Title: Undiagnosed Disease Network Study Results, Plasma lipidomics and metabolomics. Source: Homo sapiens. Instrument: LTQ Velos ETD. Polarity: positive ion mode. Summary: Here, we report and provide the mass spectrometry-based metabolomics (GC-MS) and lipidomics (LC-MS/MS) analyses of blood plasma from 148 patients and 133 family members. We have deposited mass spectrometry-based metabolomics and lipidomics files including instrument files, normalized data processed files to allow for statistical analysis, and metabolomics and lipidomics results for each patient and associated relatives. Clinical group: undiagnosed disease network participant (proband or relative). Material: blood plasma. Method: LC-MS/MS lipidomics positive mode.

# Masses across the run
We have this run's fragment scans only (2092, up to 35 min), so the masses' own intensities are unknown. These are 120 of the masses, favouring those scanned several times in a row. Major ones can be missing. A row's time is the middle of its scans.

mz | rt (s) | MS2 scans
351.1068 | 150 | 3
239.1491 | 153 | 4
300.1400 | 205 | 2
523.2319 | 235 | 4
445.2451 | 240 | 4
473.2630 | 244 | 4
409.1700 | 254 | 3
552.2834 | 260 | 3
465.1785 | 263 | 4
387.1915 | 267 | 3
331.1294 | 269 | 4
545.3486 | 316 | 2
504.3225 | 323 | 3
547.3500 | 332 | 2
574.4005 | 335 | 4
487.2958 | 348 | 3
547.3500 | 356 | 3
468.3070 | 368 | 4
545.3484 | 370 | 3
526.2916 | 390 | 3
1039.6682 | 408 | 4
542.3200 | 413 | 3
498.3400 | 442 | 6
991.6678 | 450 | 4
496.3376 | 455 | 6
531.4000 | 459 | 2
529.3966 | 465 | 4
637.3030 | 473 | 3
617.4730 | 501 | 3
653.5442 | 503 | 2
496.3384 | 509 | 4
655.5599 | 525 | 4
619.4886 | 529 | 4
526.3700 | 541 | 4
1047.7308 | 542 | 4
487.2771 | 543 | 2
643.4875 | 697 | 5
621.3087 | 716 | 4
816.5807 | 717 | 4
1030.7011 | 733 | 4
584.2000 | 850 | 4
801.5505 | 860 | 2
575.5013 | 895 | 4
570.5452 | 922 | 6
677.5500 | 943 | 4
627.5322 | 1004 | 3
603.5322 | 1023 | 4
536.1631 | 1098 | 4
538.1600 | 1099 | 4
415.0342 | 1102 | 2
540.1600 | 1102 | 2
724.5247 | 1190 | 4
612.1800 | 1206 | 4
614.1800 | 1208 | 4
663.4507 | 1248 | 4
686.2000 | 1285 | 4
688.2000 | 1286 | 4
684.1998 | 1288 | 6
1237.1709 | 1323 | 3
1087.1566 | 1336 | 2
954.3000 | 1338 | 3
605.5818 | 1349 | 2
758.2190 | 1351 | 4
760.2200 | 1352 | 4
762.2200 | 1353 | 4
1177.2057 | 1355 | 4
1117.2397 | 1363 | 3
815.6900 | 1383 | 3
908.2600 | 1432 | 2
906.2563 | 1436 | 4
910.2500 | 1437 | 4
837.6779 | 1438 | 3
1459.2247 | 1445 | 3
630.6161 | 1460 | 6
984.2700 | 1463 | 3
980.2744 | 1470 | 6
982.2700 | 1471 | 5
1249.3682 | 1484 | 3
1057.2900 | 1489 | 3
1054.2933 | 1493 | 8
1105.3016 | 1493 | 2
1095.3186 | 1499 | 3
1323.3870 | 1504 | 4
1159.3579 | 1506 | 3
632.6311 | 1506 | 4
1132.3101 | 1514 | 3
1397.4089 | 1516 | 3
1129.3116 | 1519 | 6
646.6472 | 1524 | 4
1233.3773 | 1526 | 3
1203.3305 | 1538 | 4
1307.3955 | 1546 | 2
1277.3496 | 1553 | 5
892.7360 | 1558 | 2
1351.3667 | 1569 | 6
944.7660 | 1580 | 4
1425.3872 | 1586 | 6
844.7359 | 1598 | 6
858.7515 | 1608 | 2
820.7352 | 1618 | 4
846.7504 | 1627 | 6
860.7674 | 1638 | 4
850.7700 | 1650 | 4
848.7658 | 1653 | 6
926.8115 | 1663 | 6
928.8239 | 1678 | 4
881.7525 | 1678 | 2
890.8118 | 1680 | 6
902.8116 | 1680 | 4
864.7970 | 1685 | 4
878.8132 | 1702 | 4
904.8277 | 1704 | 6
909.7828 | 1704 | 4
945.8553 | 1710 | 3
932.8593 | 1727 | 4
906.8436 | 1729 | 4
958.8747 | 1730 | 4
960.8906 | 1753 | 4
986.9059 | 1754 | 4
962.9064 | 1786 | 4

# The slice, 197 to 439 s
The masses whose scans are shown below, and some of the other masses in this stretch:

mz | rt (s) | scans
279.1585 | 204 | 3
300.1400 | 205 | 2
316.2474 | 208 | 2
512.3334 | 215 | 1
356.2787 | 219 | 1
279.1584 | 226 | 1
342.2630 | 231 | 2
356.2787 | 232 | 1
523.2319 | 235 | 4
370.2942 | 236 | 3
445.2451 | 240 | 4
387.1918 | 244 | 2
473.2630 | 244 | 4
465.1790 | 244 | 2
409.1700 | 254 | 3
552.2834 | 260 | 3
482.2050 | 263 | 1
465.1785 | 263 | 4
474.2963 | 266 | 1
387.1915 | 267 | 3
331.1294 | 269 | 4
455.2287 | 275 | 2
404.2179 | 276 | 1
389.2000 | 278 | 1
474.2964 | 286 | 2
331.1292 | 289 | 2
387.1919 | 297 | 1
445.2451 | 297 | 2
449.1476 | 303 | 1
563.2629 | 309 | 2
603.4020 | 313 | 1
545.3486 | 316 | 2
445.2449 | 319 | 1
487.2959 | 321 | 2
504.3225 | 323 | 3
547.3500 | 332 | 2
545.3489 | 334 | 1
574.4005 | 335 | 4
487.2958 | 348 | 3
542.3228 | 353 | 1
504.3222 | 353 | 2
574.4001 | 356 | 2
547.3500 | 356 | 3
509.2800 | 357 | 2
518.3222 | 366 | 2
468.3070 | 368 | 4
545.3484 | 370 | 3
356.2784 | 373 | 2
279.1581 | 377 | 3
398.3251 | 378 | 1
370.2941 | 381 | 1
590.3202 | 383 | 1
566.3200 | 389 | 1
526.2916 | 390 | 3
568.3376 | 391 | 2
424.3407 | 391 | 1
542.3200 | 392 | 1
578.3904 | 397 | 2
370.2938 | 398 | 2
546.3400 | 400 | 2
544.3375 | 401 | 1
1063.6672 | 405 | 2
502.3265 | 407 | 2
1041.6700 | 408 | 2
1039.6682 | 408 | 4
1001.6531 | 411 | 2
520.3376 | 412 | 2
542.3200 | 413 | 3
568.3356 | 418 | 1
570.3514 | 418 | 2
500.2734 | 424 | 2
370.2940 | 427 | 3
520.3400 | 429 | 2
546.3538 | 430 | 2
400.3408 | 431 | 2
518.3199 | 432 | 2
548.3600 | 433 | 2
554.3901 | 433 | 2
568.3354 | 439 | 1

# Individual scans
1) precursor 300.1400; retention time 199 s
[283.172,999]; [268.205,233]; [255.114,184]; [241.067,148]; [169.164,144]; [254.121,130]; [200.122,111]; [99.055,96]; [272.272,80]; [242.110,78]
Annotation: Precursor loses C3H9N to 241.067. Fragments with one fitting formula: 99.055 C4H7N2O+.

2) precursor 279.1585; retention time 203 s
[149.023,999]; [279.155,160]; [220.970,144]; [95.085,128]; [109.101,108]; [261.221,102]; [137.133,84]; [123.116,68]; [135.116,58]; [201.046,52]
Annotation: C16H23O4+; most likely C16H22O4 as [M+H]+. No structure assigned. Class: Benzene and substituted derivatives.
Assigned peaks:
- m/z 95.085 C7H11+
- m/z 109.101 C8H13+
- m/z 123.116 C9H15+
- m/z 135.116 C10H15+
- m/z 137.133 C10H17+
- m/z 149.023 C8H5O3+
- m/z 279.155 C16H23O4+ (precursor)

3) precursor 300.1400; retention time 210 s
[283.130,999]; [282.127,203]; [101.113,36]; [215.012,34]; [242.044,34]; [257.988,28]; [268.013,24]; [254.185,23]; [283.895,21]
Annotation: Best ion formula, uncertain: C10H18N7O4+. Much of the strong signal is not assigned to this ion.

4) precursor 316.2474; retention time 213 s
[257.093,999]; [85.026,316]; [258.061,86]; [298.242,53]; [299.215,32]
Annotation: Best ion formula, uncertain: C17H34NO4+. Much of the strong signal is not assigned to this ion.

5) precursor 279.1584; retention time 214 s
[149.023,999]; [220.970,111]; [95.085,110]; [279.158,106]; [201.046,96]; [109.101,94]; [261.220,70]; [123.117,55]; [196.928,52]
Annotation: C16H23O4+; most likely C16H22O4 as [M+H]+. No structure assigned. Class: Benzene and substituted derivatives.
Assigned peaks:
- m/z 95.085 C7H11+
- m/z 109.101 C8H13+
- m/z 123.117 C9H15+
- m/z 149.023 C8H5O3+
- m/z 279.158 C16H23O4+ (precursor)

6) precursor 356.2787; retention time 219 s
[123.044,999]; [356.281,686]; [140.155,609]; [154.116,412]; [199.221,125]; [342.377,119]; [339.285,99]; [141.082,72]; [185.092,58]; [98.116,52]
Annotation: Best ion formula, uncertain: C20H38NO4+.
Assigned peaks:
- m/z 123.044 C7H7O2+
- m/z 356.281 C20H38NO4+ (precursor)

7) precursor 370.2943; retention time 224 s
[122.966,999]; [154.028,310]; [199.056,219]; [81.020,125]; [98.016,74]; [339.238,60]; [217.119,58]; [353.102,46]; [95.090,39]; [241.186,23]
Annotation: Best ion formula, uncertain: C21H40NO4+. This scan alone may not settle the call.

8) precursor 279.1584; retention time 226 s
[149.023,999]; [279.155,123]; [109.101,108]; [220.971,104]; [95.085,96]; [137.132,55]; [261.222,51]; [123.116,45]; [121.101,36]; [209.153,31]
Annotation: Tentatively Dibutyl phthalate, CCCCOC(=O)c1ccccc1C(=O)OCCCC or a related isomer (C16H22O4, [M+H]+). Class: Benzene and substituted derivatives.
Assigned peaks:
- m/z 95.085 C7H11+
- m/z 109.101 C8H13+
- m/z 123.116 C9H15+
- m/z 137.132 C10H17+
- m/z 149.023 C8H5O3+

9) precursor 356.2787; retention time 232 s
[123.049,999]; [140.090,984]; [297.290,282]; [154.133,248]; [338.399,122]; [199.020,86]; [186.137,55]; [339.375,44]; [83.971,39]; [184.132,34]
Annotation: Best ion formula, uncertain: C20H38NO4+. This scan alone may not settle the call. Much of the strong signal is not assigned to this ion.

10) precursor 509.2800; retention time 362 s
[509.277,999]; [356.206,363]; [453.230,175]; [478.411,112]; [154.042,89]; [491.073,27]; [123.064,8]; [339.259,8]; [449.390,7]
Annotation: Best ion formula, uncertain: C29H43NaO4P+. This ion alone may not settle the call.

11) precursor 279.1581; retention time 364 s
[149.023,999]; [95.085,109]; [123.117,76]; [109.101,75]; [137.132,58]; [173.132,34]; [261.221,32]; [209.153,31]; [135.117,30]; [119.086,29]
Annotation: Tentatively Dibutyl phthalate, CCCCOC(=O)c1ccccc1C(=O)OCCCC or a related isomer (C16H22O4, [M+H]+). Class: Benzene and substituted derivatives.
Assigned peaks:
- m/z 95.085 C7H11+
- m/z 109.101 C8H13+
- m/z 123.117 C9H15+
- m/z 137.132 C10H17+
- m/z 149.023 C8H5O3+

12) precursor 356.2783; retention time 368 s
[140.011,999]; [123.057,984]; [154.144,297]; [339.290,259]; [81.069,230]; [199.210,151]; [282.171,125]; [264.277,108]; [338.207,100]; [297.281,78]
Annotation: Best ion formula, uncertain: C20H38NO4+. This scan alone may not settle the call. Much of the strong signal is not assigned to this ion.

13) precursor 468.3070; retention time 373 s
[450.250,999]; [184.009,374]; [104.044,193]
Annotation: The ion is C22H47NO7P+. This scan alone may not settle the call. Much of the strong signal is not assigned to this ion.

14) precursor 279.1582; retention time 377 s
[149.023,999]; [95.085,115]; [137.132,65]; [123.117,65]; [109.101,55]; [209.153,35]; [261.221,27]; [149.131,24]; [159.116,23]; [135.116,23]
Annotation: C16H23O4+; most likely C16H22O4 as [M+H]+. No structure assigned. Class: Benzene and substituted derivatives.
Assigned peaks:
- m/z 95.085 C7H11+
- m/z 109.101 C8H13+
- m/z 123.117 C9H15+
- m/z 137.132 C10H17+
- m/z 149.023 C8H5O3+

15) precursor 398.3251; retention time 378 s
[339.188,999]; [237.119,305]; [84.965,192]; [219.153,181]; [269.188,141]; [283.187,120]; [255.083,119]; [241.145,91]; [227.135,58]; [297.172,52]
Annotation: Best ion formula, uncertain: C23H44NO4+. This scan alone may not settle the call. Much of the strong signal is not assigned to this ion.

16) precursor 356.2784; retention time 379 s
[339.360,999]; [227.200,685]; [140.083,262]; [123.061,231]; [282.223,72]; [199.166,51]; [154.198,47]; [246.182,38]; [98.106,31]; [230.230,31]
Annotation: Best ion formula, uncertain: C20H38NO4+. This scan alone may not settle the call. Much of the strong signal is not assigned to this ion.

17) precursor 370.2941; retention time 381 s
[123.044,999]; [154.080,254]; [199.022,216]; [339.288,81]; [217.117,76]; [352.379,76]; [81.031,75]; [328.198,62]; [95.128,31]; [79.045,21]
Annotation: Best ion formula, uncertain: C21H40NO4+.
Assigned peaks:
- m/z 123.044 C7H7O2+

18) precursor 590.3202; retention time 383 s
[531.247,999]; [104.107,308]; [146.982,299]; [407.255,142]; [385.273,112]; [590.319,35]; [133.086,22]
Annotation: Tentatively the lipid LPC 22:6 (C30H50NO7P, [M+Na]+).
Assigned peaks:
- m/z 104.107 C5H14NO+
- m/z 146.982 C2H5NaO4P+
- m/z 531.247 C27H41NaO7P+ (C3H9N lost)
- m/z 590.319 C30H50NNaO7P+ (precursor)

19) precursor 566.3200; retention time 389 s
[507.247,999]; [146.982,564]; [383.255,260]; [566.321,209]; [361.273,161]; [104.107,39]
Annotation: Probably LPC 20:4, C28H50NO7P, as [M+Na]+.
Assigned peaks:
- m/z 146.982 C2H5NaO4P+
- m/z 361.273 C23H37O3+
- m/z 507.247 C25H41NaO7P+ (C3H9N lost)
- m/z 566.321 C28H50NNaO7P+ (precursor)

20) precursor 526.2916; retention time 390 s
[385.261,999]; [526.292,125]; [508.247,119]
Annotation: Best ion formula, uncertain: C30H36N7O2+. This scan alone may not settle the call.

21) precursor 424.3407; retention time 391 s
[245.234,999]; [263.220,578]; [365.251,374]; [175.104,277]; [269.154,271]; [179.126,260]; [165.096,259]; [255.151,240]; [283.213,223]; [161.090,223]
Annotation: Best ion formula, uncertain: C25H46NO4+.

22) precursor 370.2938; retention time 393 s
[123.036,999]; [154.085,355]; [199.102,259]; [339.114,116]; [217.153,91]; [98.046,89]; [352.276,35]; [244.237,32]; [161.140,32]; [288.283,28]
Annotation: Best ion formula, uncertain: C21H40NO4+. Much of the strong signal is not assigned to this ion.

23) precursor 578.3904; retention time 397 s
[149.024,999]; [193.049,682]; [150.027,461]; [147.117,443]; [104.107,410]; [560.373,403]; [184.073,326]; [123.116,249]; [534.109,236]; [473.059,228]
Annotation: Fragments with one fitting formula: 147.117 C11H15+, 123.116 C9H15+, 104.107 C5H14NO+.

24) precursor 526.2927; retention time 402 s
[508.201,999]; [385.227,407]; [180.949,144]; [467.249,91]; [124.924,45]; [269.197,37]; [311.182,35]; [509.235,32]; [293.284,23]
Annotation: Best ion formula, uncertain: C27H45NO7P+. This scan alone may not settle the call.

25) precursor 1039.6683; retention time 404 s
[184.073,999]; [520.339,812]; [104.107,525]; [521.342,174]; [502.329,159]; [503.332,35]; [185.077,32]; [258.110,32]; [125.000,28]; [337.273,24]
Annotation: Best ion formula, uncertain: C52H101N2O14P2+. Class: Glycerophospholipids.
Assigned peaks:
- m/z 104.107 C5H14NO+
- m/z 184.073 C5H15NO4P+

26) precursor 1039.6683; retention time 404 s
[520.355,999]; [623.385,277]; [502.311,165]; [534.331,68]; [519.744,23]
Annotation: Best ion formula, uncertain: C52H101N2O14P2+. This scan alone may not settle the call. Much of the strong signal is not assigned to this ion.

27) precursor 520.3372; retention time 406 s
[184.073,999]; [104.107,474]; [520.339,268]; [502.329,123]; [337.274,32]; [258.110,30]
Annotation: [M+H]+ of LPC 18:2, C26H50NO7P (rule-based lipid annotation). Double-bond position and branching are not determined.
Assigned peaks:
- m/z 104.107 C5H14NO+
- m/z 184.073 C5H15NO4P+
- m/z 502.329 C26H49NO6P+ (H2O lost)
- m/z 520.339 C26H51NO7P+ (precursor)

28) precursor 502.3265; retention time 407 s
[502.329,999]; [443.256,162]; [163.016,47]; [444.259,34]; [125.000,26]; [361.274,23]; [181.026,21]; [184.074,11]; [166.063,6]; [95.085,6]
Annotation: Best ion formula, uncertain: C26H49NO6P+.
Assigned peaks:
- m/z 125.000 C2H6O4P+
- m/z 163.016 C5H8O4P+
- m/z 181.026 C5H10O5P+
- m/z 184.074 C5H15NO4P+
- m/z 361.274 C23H37O3+
- m/z 443.256 C23H40O6P+ (C3H9N lost)
- m/z 502.329 C26H49NO6P+ (precursor)

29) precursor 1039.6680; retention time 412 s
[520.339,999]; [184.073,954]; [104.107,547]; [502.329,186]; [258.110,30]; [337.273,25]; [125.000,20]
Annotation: Elutes with scan 27, and the two masses fit one molecule, C26H50NO7P, as [M+H]+ there and [2M+H]+ here. So this ion is probably C52H101N2O14P2+.
Assigned peaks:
- m/z 104.107 C5H14NO+
- m/z 184.073 C5H15NO4P+

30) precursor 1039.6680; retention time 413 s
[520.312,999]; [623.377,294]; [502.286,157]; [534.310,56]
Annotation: Appears at about the same time as scan 27, and the two masses fit one molecule, C26H50NO7P, as [M+H]+ there and [2M+H]+ here. The ion is then C52H101N2O14P2+.

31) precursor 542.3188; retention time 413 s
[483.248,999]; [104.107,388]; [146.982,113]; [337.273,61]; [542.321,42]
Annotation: Comes out with scan 27, and together they fit one molecule, C26H50NO7P, as [M+H]+ there and [M+Na]+ here. That would make the ion C26H50NNaO7P+.
Assigned peaks:
- m/z 104.107 C5H14NO+
- m/z 146.982 C2H5NaO4P+
- m/z 337.273 C21H37O3+
- m/z 483.248 C23H41NaO7P+ (C3H9N lost)
- m/z 542.321 C26H50NNaO7P+ (precursor)

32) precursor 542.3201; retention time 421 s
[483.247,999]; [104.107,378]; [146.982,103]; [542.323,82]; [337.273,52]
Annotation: This mass peaks at the same time as that of scan 27, and together they fit one molecule, C26H50NO7P, as [M+H]+ there and [M+Na]+ here. That would make the ion C26H50NNaO7P+.
Assigned peaks:
- m/z 104.107 C5H14NO+
- m/z 146.982 C2H5NaO4P+
- m/z 337.273 C21H37O3+
- m/z 483.247 C23H41NaO7P+ (C3H9N lost)
- m/z 542.323 C26H50NNaO7P+ (precursor)

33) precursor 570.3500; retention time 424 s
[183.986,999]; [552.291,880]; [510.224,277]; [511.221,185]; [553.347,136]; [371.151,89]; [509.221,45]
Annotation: Best ion formula, uncertain: C30H53NO7P+. This scan alone may not settle the call. Much of the strong signal is not assigned to this ion.

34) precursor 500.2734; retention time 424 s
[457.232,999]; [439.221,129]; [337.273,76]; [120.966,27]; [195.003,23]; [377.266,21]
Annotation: Tentatively the lipid LPE 18:2 (C23H44NO7P, [M+Na]+).
Assigned peaks:
- m/z 337.273 C21H37O3+
- m/z 439.221 C21H37NaO6P+ (C2H7NO lost)
- m/z 457.232 C21H39NaO7P+ (C2H5N lost)

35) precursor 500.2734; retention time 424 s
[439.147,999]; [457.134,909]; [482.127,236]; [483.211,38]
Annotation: Best ion formula, uncertain: C28H34N7O2+. Much of the strong signal is not assigned to this ion.

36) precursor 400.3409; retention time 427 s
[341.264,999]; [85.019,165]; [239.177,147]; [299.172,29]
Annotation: The ion is C23H46NO4+. Much of the strong signal is not assigned to this ion.

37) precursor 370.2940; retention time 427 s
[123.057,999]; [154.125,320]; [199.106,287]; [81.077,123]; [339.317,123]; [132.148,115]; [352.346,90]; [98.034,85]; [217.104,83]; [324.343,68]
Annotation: Best ion formula, uncertain: C21H40NO4+. This scan alone may not settle the call. Much of the strong signal is not assigned to this ion.

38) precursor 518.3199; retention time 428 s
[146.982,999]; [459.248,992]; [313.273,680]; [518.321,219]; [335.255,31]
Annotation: Tentatively the lipid LPC 16:0 (C24H50NO7P, [M+Na]+).
Assigned peaks:
- m/z 146.982 C2H5NaO4P+
- m/z 313.273 C19H37O3+
- m/z 459.248 C21H41NaO7P+ (C3H9N lost)
- m/z 518.321 C24H50NNaO7P+ (precursor)

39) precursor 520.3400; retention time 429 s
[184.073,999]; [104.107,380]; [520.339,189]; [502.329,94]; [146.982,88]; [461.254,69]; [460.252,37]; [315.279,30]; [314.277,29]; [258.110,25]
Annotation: C26H51NO7P+; most likely C26H50NO7P as [M+H]+. No structure assigned. Class: Glycerophospholipids.
Assigned peaks:
- m/z 104.107 C5H14NO+
- m/z 184.073 C5H15NO4P+
- m/z 502.329 C26H49NO6P+ (H2O lost)
- m/z 520.339 C26H51NO7P+ (precursor)

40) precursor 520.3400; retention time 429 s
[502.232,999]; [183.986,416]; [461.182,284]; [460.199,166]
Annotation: The ion is C26H51NO7P+. This scan alone may not settle the call. Much of the strong signal is not assigned to this ion.

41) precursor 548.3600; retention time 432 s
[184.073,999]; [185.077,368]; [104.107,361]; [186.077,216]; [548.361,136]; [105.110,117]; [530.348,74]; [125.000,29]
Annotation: Tentatively the lipid LPC 20:3 (C28H52NO7P, [M+H]+). What was isolated is the M+2 isotope of that ion.

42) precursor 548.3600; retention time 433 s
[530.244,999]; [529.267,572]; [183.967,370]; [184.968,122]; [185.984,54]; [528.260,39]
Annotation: Best ion formula, uncertain: C28H53NO7P+. What was isolated is the M+2 isotope of that ion.

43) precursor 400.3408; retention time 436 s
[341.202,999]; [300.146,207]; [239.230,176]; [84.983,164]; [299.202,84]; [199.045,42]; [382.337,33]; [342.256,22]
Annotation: Best ion formula, uncertain: C23H46NO4+. Much of the strong signal is not assigned to this ion.

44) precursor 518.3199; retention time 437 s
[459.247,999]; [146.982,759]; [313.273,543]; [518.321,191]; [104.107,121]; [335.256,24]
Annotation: Tentatively the lipid LPC 16:0 (C24H50NO7P, [M+Na]+).
Assigned peaks:
- m/z 104.107 C5H14NO+
- m/z 146.982 C2H5NaO4P+
- m/z 313.273 C19H37O3+
- m/z 459.247 C21H41NaO7P+ (C3H9N lost)
- m/z 518.321 C24H50NNaO7P+ (precursor)

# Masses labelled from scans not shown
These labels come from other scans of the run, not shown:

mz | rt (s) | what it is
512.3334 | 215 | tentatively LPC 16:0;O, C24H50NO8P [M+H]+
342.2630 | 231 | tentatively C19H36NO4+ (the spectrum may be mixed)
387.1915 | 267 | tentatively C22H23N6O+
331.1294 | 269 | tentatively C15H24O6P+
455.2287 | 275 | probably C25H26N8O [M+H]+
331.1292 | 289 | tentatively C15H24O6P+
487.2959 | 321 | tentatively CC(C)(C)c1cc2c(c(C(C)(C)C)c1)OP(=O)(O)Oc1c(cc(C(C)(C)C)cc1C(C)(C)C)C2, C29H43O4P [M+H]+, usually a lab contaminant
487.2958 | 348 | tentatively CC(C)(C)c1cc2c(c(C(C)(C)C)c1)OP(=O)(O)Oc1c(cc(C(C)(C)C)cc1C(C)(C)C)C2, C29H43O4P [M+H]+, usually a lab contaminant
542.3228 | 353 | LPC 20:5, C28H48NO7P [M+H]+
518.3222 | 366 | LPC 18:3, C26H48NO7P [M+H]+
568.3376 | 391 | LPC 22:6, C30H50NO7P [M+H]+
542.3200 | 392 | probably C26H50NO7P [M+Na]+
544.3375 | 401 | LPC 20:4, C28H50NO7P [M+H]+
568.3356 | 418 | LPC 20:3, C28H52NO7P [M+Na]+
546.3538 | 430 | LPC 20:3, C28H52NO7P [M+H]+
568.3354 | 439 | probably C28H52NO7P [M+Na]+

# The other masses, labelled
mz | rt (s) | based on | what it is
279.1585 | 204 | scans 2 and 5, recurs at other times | probably C16H22O4 [M+H]+ (perhaps background, or a peak's tail)
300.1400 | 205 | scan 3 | tentatively C10H18N7O4+ (the spectrum may be mixed)
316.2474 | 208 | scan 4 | tentatively C17H34NO4+ (the spectrum may be mixed)
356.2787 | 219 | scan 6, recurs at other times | tentatively C20H38NO4+ (perhaps background, or a peak's tail)
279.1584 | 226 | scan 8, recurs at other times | tentatively Dibutyl phthalate or an isomer, C16H22O4 [M+H]+, usually a lab contaminant (perhaps background, or a peak's tail)
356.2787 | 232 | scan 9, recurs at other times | tentatively C20H38NO4+ (the spectrum may be mixed) (perhaps background, or a peak's tail)
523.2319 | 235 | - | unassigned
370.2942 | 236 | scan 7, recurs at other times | tentatively C21H40NO4+ (perhaps background, or a peak's tail)
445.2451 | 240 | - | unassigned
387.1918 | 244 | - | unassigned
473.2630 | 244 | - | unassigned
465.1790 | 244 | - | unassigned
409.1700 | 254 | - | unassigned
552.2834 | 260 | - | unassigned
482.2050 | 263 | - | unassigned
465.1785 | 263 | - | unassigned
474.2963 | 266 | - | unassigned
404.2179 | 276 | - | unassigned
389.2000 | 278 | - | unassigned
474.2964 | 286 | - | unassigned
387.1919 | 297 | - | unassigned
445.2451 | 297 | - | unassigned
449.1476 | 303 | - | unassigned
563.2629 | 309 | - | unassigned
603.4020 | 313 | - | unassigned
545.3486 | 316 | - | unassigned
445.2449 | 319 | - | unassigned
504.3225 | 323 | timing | probably [M+NH4]+ of the molecule that gives 487.2959 (C29H43O4P), usually a lab contaminant
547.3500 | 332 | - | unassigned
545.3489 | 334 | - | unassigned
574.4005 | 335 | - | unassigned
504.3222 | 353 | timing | probably [M+NH4]+ of the molecule that gives 487.2958 (C29H43O4P), usually a lab contaminant
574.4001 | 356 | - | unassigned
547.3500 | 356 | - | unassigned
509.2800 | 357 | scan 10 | tentatively C29H43NaO4P+
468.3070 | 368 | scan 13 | probably C22H47NO7P+ (the spectrum may be mixed)
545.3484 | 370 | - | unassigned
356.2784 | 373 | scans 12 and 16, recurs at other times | tentatively C20H38NO4+ (the spectrum may be mixed) (perhaps background, or a peak's tail)
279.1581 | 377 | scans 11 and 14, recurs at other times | tentatively Dibutyl phthalate or an isomer, C16H22O4 [M+H]+, usually a lab contaminant (perhaps background, or a peak's tail)
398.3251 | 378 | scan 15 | tentatively C23H44NO4+ (the spectrum may be mixed)
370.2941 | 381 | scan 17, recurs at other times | tentatively C21H40NO4+ (perhaps background, or a peak's tail)
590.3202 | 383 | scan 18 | tentatively LPC 22:6, C30H50NO7P [M+Na]+
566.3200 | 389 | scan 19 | likely LPC 20:4, C28H50NO7P [M+Na]+
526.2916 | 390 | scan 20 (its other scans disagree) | tentatively C30H36N7O2+
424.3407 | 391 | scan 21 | tentatively C25H46NO4+
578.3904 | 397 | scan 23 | unassigned
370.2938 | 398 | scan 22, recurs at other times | tentatively C21H40NO4+ (the spectrum may be mixed) (perhaps background, or a peak's tail)
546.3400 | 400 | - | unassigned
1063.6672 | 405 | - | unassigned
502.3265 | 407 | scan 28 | tentatively C26H49NO6P+
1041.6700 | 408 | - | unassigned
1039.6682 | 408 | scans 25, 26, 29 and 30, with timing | probably [2M+H]+ of the molecule that gives 520.3376 (LPC 18:2)
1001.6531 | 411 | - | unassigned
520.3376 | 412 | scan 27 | LPC 18:2, C26H50NO7P [M+H]+
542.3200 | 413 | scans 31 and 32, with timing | probably [M+Na]+ of the molecule that gives 520.3376 (LPC 18:2)
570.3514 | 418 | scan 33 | tentatively C30H53NO7P+ (the spectrum may be mixed)
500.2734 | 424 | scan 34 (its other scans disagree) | tentatively LPE 18:2, C23H44NO7P [M+Na]+
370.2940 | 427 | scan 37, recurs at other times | tentatively C21H40NO4+ (the spectrum may be mixed) (perhaps background, or a peak's tail)
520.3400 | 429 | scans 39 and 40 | probably C26H50NO7P [M+H]+
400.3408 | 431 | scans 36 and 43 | probably C23H46NO4+ (the spectrum may be mixed)
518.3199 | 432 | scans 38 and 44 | tentatively LPC 16:0, C24H50NO7P [M+Na]+
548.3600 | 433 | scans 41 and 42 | perhaps an isotope peak of C28H53NO7P+
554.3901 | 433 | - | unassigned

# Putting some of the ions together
- At 321 s, 2 masses probably come from one molecule, tentatively CC(C)(C)c1cc2c(c(C(C)(C)C)c1)OP(=O)(O)Oc1c(cc(C(C)(C)C)cc1C(C)(C)C)C2 (C29H43O4P), usually a lab contaminant: 487.2959 [M+H]+ and 504.3225 [M+NH4]+.
- At 348 s, 2 masses probably come from one molecule, tentatively CC(C)(C)c1cc2c(c(C(C)(C)C)c1)OP(=O)(O)Oc1c(cc(C(C)(C)C)cc1C(C)(C)C)C2 (C29H43O4P), usually a lab contaminant: 487.2958 [M+H]+ and 504.3222 [M+NH4]+.
- At 412 s, 3 masses probably come from one molecule, LPC 18:2 (C26H50NO7P): 520.3376 [M+H]+, 542.3200 [M+Na]+ and 1039.6682 [2M+H]+.